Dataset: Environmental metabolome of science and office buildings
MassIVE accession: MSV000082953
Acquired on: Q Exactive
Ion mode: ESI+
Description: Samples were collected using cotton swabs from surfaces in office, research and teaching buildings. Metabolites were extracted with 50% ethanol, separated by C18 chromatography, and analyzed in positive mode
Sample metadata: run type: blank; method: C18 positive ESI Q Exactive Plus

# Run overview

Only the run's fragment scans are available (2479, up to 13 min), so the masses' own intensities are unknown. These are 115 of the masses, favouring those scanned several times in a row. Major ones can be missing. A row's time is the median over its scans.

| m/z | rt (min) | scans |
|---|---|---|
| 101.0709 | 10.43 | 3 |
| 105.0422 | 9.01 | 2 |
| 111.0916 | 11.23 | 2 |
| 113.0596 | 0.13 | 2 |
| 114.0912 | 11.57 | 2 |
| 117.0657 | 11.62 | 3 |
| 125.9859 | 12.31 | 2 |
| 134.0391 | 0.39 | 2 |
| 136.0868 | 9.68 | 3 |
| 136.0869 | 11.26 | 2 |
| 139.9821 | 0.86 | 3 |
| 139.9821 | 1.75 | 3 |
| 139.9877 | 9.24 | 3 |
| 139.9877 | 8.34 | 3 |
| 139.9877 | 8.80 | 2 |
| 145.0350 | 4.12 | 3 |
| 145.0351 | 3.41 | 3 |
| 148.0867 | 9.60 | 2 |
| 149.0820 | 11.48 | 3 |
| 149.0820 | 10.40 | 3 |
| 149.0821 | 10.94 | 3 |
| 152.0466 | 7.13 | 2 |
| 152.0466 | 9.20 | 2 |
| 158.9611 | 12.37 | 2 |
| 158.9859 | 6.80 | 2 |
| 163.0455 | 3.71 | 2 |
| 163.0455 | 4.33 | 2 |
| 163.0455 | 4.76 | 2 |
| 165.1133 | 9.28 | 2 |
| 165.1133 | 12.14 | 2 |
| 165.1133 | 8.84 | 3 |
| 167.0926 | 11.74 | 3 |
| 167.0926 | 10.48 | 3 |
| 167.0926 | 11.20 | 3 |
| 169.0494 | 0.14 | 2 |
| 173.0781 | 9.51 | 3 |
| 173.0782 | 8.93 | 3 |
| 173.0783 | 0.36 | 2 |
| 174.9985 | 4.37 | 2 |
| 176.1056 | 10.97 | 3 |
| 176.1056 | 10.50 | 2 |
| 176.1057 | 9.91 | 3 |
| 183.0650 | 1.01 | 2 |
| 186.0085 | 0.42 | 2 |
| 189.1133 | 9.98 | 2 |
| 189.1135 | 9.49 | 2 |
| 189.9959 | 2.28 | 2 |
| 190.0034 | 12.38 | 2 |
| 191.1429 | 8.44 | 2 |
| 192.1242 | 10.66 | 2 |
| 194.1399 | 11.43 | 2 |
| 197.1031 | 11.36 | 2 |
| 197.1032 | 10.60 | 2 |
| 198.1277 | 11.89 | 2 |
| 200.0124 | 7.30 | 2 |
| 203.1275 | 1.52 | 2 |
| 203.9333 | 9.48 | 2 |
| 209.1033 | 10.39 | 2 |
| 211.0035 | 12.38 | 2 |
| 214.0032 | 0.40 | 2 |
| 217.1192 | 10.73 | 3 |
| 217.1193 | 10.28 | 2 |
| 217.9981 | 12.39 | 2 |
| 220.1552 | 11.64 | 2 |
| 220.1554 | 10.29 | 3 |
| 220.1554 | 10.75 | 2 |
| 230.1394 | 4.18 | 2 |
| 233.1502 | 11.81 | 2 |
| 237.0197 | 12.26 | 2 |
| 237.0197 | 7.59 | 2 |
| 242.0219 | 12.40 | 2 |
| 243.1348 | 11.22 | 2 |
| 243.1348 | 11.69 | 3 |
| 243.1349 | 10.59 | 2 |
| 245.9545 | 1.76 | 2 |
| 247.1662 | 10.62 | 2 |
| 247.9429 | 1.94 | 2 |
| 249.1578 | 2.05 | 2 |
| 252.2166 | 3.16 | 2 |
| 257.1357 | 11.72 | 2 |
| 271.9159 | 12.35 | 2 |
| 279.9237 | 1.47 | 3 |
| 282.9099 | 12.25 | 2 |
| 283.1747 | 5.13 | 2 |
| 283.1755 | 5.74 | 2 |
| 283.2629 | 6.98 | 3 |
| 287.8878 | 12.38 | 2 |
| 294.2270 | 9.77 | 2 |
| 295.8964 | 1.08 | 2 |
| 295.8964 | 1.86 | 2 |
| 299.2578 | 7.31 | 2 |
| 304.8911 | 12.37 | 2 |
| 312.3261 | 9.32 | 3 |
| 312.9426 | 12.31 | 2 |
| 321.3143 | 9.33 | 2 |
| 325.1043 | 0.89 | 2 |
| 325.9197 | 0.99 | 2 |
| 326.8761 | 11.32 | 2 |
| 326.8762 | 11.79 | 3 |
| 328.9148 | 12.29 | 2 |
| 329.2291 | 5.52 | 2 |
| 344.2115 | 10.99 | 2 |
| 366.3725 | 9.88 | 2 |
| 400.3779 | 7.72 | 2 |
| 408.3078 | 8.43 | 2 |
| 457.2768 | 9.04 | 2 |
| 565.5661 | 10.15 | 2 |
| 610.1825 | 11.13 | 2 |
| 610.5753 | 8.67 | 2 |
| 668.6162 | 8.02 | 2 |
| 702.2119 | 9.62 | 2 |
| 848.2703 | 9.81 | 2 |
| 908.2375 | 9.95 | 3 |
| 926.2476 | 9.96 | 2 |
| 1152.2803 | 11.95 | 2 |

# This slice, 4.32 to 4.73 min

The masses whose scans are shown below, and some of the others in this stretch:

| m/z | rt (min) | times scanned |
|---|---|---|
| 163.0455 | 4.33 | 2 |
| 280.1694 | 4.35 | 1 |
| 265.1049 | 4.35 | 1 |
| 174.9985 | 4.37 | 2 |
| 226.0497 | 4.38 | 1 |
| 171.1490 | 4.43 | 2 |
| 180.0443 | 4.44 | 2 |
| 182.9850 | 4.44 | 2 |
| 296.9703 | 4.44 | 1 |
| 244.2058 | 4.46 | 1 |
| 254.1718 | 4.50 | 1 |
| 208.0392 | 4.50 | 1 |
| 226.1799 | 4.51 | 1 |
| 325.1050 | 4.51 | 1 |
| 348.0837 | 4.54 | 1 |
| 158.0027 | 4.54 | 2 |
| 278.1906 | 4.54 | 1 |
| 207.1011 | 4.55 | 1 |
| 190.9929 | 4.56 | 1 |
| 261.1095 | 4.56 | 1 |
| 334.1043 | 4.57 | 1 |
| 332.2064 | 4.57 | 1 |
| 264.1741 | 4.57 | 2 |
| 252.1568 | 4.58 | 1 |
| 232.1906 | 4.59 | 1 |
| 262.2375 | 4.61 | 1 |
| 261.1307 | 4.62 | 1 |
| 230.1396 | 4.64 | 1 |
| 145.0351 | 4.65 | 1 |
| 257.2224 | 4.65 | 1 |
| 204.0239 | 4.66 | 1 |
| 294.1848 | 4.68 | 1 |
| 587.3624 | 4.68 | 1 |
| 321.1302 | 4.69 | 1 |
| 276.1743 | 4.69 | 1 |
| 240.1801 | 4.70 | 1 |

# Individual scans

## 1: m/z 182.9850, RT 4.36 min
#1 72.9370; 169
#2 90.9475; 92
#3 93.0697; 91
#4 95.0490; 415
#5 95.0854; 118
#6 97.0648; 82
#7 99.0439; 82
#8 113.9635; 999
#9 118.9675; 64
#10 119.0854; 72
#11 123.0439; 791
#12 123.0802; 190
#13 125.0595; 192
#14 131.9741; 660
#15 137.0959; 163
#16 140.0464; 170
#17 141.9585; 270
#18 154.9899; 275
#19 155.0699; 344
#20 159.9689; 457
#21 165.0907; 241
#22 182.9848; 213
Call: Reads as iron adduct ion (FeC5H7N2O2+).

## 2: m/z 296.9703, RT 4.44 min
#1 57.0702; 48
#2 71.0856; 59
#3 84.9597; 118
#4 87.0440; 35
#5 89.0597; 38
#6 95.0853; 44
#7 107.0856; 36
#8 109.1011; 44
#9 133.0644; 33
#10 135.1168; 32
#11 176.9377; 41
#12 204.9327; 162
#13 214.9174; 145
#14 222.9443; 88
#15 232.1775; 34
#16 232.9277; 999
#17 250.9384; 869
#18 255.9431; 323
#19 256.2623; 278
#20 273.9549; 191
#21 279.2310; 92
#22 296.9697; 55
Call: Reads as inorganic or metal-containing ion.

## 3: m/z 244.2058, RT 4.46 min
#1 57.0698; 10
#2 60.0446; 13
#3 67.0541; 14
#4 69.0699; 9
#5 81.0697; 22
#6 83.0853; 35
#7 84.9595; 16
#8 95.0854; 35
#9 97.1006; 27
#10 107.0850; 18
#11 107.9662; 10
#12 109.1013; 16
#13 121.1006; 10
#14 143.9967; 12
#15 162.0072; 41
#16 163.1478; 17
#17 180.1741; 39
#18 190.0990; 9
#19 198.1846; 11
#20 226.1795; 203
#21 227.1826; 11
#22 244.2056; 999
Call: Ion formula probably C17H26N+.

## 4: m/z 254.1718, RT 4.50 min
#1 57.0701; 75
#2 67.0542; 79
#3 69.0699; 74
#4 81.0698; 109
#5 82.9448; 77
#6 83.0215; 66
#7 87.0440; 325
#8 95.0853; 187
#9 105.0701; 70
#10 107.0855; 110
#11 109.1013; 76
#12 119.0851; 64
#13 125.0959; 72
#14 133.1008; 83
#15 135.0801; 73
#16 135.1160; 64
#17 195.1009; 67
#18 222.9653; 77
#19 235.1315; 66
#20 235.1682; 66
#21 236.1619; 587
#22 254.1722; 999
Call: Losses from the precursor: H2O to 236.1619. Low-mass fragments fit 87.0440 C4H7O2+, 69.0699 C5H9+, 57.0701 C4H9+. Formula candidates: C12H25NNaO3+ 0.14. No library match.

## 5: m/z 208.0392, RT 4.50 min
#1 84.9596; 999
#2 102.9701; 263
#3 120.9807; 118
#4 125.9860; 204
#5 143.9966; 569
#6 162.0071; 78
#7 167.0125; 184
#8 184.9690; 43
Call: Reads as calcium adduct ion (CaC7H10N3O2+).

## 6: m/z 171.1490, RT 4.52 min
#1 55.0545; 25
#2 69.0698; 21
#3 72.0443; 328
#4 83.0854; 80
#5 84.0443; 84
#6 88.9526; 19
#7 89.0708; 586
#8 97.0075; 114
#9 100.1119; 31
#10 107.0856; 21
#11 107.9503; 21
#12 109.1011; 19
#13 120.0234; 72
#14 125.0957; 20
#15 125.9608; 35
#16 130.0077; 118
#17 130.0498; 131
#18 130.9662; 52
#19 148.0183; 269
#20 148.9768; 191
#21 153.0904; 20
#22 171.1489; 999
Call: Tentatively 3-Cyclohexyl-1,1-dimethylurea, CN(C)C(=O)NC1CCCCC1 or a related isomer (C9H18N2O, [M+H]+).
Ranked candidates for C9H18N2O [M+H]+:
- 0.48 3-Cyclohexyl-1,1-dimethylurea, CN(C)C(=O)NC1CCCCC1
- 0.52 not listed
Annotated peaks:
- 55.0545 C4H7+
- 72.0443 C3H6NO+ (loss of C6H13N)
- 83.0854 C6H11+ (loss of C3H8N2O)
- 84.0443 C4H6NO+ (loss of C5H13N)
- 89.0708 C3H9N2O+ (loss of C6H10)
- 100.1119 C6H14N+ (loss of C3H5NO)
- 171.1489 C9H19N2O+ precursor

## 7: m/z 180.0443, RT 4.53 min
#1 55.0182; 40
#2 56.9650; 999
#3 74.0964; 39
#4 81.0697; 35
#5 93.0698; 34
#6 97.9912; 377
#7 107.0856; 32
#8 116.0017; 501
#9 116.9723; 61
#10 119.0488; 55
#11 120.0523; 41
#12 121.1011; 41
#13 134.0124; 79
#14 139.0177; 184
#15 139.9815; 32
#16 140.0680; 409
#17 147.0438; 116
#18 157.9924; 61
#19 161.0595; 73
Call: Reads as calcium adduct ion (CaC6H10N3O+). This scan alone may not settle the call.

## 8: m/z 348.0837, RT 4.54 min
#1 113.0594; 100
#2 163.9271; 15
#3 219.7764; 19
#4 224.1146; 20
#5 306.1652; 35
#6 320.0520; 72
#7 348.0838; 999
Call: Losses from the precursor: C2H4 to 320.0520. Low-mass fragments fit 113.0594 C6H9O2+. Formula: undetermined. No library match.

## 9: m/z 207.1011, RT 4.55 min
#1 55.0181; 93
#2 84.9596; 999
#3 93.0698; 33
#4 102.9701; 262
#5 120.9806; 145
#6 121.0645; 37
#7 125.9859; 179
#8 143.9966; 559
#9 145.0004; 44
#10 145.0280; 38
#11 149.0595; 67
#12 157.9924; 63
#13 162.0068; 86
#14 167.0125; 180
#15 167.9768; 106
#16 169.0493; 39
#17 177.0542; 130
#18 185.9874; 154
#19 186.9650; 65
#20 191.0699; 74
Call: Reads as calcium adduct ion (CaC6H19N2O3+).

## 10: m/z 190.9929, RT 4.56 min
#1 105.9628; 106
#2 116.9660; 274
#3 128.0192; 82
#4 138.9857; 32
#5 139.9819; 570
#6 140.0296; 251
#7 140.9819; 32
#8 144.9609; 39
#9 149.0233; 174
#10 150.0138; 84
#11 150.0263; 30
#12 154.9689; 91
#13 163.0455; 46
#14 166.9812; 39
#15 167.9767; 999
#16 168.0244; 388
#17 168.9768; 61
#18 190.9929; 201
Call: Reads as inorganic or metal-containing ion.

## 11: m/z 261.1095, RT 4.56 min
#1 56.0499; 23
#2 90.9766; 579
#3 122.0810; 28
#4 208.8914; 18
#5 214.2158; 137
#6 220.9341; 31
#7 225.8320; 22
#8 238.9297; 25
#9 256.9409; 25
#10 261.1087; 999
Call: Ion formula probably C13H18NaO4+. This scan alone may not settle the call.

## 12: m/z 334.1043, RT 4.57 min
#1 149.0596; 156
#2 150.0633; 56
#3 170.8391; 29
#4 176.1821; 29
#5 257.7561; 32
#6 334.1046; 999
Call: Ion C18H17NNaO4+, likely [M+Na]+ of C18H17NO4; structure open. Another ion of the same compound would help confirm this.
Annotated peaks:
- 149.0596 C9H9O2+
- 334.1046 C18H17NNaO4+ precursor

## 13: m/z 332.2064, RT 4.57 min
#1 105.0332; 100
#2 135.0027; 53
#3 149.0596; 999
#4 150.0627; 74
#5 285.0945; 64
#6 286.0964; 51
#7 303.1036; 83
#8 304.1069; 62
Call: Ion C16H30NO6+, likely [M+NH4]+ of C16H26O6; structure open. This scan alone may not settle the call.
Annotated peaks:
- 105.0332 C7H5O+
- 149.0596 C9H9O2+

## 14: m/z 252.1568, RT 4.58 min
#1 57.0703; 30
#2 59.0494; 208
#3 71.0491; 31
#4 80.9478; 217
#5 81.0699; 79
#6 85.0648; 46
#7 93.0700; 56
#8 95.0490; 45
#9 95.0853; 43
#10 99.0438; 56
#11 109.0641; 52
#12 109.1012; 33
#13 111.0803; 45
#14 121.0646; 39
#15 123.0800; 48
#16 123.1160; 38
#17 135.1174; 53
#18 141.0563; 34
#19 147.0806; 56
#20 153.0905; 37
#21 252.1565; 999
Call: Ion C12H23NNaO3+, likely [M+Na]+ of C12H23NO3; structure open. Likely class: Carboxylic acids and derivatives. Another ion of the same compound would help confirm this.
Annotated peaks:
- 57.0703 C4H9+
- 59.0494 C3H7O+
- 71.0491 C4H7O+
- 81.0699 C6H9+
- 85.0648 C5H9O+
- 93.0700 C7H9+
- 95.0490 C6H7O+
- 95.0853 C7H11+
- 99.0438 C5H7O2+
- 109.0641 C7H9O+
- 109.1012 C8H13+
- 111.0803 C7H11O+
- 121.0646 C8H9O+
- 123.0800 C8H11O+
- 123.1160 C9H15+
- 135.1174 C10H15+
- 147.0806 C10H11O+
- 153.0905 C9H13O2+
- 252.1565 C12H23NNaO3+ precursor

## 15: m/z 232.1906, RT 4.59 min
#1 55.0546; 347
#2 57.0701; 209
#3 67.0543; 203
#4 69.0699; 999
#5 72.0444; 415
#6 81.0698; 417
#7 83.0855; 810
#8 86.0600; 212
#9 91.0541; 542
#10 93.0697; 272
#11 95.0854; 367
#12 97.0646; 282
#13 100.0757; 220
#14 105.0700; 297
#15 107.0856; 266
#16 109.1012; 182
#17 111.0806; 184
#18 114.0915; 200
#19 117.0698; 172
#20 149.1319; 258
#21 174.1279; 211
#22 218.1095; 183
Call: Ion formula C12H26NO3+; adduct and structure open.
Annotated peaks:
- 55.0546 C4H7+
- 57.0701 C4H9+
- 67.0543 C5H7+
- 69.0699 C5H9+
- 72.0444 C3H6NO+
- 81.0698 C6H9+
- 83.0855 C6H11+
- 86.0600 C4H8NO+
- 91.0541 C7H7+
- 93.0697 C7H9+
- 95.0854 C7H11+
- 97.0646 C6H9O+
- 100.0757 C5H10NO+
- 105.0700 C8H9+
- 107.0856 C8H11+
- 109.1012 C8H13+
- 111.0806 C7H11O+
- 114.0915 C6H12NO+
- 117.0698 C9H9+
- 149.1319 C11H17+

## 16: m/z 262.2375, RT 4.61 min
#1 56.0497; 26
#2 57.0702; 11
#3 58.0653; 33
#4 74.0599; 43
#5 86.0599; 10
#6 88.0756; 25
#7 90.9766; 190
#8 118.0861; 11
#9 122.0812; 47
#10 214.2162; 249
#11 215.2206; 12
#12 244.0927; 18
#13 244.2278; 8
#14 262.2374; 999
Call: Ion formula C14H32NO3+; adduct and structure open. Likely class: Organonitrogen compounds.
Ranked candidates for C14H32NO3 [M]+:
- 0.15 CCCCCCCCCC[N+](O)(CCO)CCO (in silico)
- 0.85 not listed
Annotated peaks:
- 56.0497 C3H6N+
- 57.0702 C4H9+
- 58.0653 C3H8N+
- 74.0599 C3H8NO+
- 88.0756 C4H10NO+
- 118.0861 C5H12NO2+
- 122.0812 C4H12NO3+
- 214.2162 C13H28NO+ (loss of CH4O2)
- 262.2374 C14H32NO3+ precursor

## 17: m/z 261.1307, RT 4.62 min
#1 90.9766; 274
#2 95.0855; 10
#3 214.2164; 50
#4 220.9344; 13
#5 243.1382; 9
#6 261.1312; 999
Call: Ion formula probably C10H22NaO6+. Another ion of the same compound would help confirm this.

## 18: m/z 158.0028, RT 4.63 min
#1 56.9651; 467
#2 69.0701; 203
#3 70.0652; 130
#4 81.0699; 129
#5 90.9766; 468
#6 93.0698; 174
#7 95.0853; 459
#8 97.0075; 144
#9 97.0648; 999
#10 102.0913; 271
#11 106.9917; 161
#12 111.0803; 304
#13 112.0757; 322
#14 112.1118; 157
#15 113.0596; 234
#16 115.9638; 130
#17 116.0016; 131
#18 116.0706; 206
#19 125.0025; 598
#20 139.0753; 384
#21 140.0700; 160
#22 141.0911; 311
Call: Reads as iron adduct ion (FeC5H10O2+). This scan alone may not settle the call.

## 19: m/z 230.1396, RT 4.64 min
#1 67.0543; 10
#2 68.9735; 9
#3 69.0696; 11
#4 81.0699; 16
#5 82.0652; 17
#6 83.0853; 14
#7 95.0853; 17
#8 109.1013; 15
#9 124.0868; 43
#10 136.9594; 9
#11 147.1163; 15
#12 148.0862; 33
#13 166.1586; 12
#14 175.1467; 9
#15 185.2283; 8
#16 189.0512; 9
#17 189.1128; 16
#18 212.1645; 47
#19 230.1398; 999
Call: Ion formula probably C12H16N5+. This spectrum alone may not be enough to confirm it.
Annotated peaks:
- 67.0543 C5H7+
- 69.0696 C5H9+
- 81.0699 C6H9+
- 82.0652 C5H8N+
- 83.0853 C6H11+
- 95.0853 C7H11+
- 109.1013 C8H13+
- 124.0868 C6H10N3+
- 148.0862 C8H10N3+ (loss of C4H6N2)
- 189.1128 C10H13N4+ (loss of C2H3N)
- 230.1398 C12H16N5+ precursor

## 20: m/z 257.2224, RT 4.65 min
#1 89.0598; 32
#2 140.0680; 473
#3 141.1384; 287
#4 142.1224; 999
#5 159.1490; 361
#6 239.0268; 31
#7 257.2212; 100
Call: Ion C14H29N2O2+, likely [M+H]+ of C14H28N2O2; structure open.
Ranked candidates for C14H28N2O2 [M+H]+:
- 0.36 N-[2-(hexanoylamino)ethyl]hexanamide, CCCCCC(=O)NCCNC(=O)CCCCC
- 0.06 2-ethyl-N-[2-(2-ethylbutanoylamino)ethyl]butanamide, CCC(CC)C(=O)NCCNC(=O)C(CC)CC
- 0.58 not listed
Annotated peaks:
- 141.1384 C8H17N2+
- 142.1224 C8H16NO+
- 159.1490 C8H19N2O+ (loss of C6H10O)
- 257.2212 C14H29N2O2+ precursor

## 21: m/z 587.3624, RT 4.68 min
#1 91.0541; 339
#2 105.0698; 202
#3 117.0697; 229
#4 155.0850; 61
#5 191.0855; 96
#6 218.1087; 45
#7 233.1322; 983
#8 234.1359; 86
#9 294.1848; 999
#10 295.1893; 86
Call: Ion formula C40H47N2O2+; adduct and structure open. Likely class: Dibenzocycloheptenes.
Annotated peaks:
- 91.0541 C7H7+
- 105.0698 C8H9+
- 117.0697 C9H9+
- 155.0850 C12H11+
- 191.0855 C15H11+
- 233.1322 C18H17+
- 294.1848 C20H24NO+

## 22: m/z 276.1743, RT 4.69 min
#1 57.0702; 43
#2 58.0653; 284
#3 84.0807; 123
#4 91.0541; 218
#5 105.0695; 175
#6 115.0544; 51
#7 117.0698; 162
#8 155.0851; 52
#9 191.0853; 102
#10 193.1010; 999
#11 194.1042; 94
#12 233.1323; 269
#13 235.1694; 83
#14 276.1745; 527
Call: [M+H]+ of C20H21N; best candidate, uncertain: CN(C)C=CC=C1c2ccccc2CCc2ccccc21. Likely class: Dibenzocycloheptenes.
Ranked candidates for C20H21N [M+H]+:
- 0.54 CN(C)C=CC=C1c2ccccc2CCc2ccccc21
- 0.04 c1ccc2c(c1)CCc1ccccc1C2=C1CCNCC1
- 0.42 not listed
Annotated peaks:
- 57.0702 C4H9+
- 58.0653 C3H8N+
- 84.0807 C5H10N+
- 91.0541 C7H7+
- 105.0695 C8H9+
- 115.0544 C9H7+
- 117.0698 C9H9+
- 155.0851 C12H11+
- 191.0853 C15H11+ (loss of C5H11N)
- 193.1010 C15H13+ (loss of C5H9N)
- 233.1323 C18H17+ (loss of C2H5N)
- 276.1745 C20H22N+ precursor

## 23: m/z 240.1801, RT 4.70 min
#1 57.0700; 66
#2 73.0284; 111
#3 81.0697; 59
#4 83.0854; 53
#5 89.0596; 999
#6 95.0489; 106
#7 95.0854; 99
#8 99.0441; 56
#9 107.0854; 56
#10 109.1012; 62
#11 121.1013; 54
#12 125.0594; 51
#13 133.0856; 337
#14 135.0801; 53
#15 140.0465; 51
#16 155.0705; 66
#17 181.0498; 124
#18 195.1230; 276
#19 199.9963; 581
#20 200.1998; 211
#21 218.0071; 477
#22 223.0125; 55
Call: Ion C10H26NO5+, likely [M+NH4]+ of C10H22O5; structure open. Much of the strong signal is not assigned to this ion.

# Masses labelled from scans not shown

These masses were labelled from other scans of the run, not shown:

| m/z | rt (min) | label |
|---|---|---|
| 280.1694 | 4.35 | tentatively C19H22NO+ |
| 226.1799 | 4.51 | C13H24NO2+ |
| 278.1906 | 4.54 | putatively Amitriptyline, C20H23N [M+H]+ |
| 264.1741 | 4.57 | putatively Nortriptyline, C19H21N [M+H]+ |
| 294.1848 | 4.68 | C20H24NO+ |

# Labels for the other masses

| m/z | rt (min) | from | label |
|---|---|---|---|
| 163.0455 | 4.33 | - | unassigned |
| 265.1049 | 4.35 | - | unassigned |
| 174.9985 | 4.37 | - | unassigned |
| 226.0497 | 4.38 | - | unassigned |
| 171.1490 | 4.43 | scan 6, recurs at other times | tentatively 3-Cyclohexyl-1,1-dimethylurea or an isomer, C9H18N2O [M+H]+ (perhaps background, or a peak's tail) |
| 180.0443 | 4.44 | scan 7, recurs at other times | probably a calcium adduct ion (perhaps background, or a peak's tail) |
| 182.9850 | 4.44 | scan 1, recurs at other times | probably an iron adduct ion (perhaps background, or a peak's tail) |
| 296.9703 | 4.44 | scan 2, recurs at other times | probably an inorganic or metal-containing ion (perhaps background, or a peak's tail) |
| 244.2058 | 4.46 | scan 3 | tentatively C17H26N+ |
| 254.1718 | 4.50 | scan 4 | unassigned |
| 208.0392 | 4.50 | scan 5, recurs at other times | probably a calcium adduct ion (perhaps background, or a peak's tail) |
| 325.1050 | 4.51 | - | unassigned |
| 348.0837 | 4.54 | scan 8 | unassigned |
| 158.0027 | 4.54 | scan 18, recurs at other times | probably an iron adduct ion (perhaps background, or a peak's tail) |
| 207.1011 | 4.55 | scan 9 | probably a calcium adduct ion |
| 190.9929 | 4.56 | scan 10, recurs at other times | probably an inorganic or metal-containing ion (perhaps background, or a peak's tail) |
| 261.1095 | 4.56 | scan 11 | tentatively C13H18NaO4+ |
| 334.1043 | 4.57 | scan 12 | probably C18H17NO4 [M+Na]+ |
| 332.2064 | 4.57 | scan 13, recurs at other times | probably C16H26O6 [M+NH4]+ (perhaps background, or a peak's tail) |
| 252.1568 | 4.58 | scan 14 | probably C12H23NO3 [M+Na]+ |
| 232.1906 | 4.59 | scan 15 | C12H26NO3+ |
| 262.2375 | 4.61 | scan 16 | C14H32NO3+ |
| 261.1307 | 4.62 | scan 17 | tentatively C10H22NaO6+ |
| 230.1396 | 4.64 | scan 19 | tentatively C12H16N5+ |
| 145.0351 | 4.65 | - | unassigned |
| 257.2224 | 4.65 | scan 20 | probably C14H28N2O2 [M+H]+ |
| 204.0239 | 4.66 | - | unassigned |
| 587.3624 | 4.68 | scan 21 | C40H47N2O2+ |
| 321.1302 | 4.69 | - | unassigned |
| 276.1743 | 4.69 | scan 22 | tentatively CN(C)C=CC=C1c2ccccc2CCc2ccccc21, C20H21N [M+H]+ |
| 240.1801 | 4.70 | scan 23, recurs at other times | probably C10H22O5 [M+NH4]+ (the spectrum may be mixed) (perhaps background, or a peak's tail) |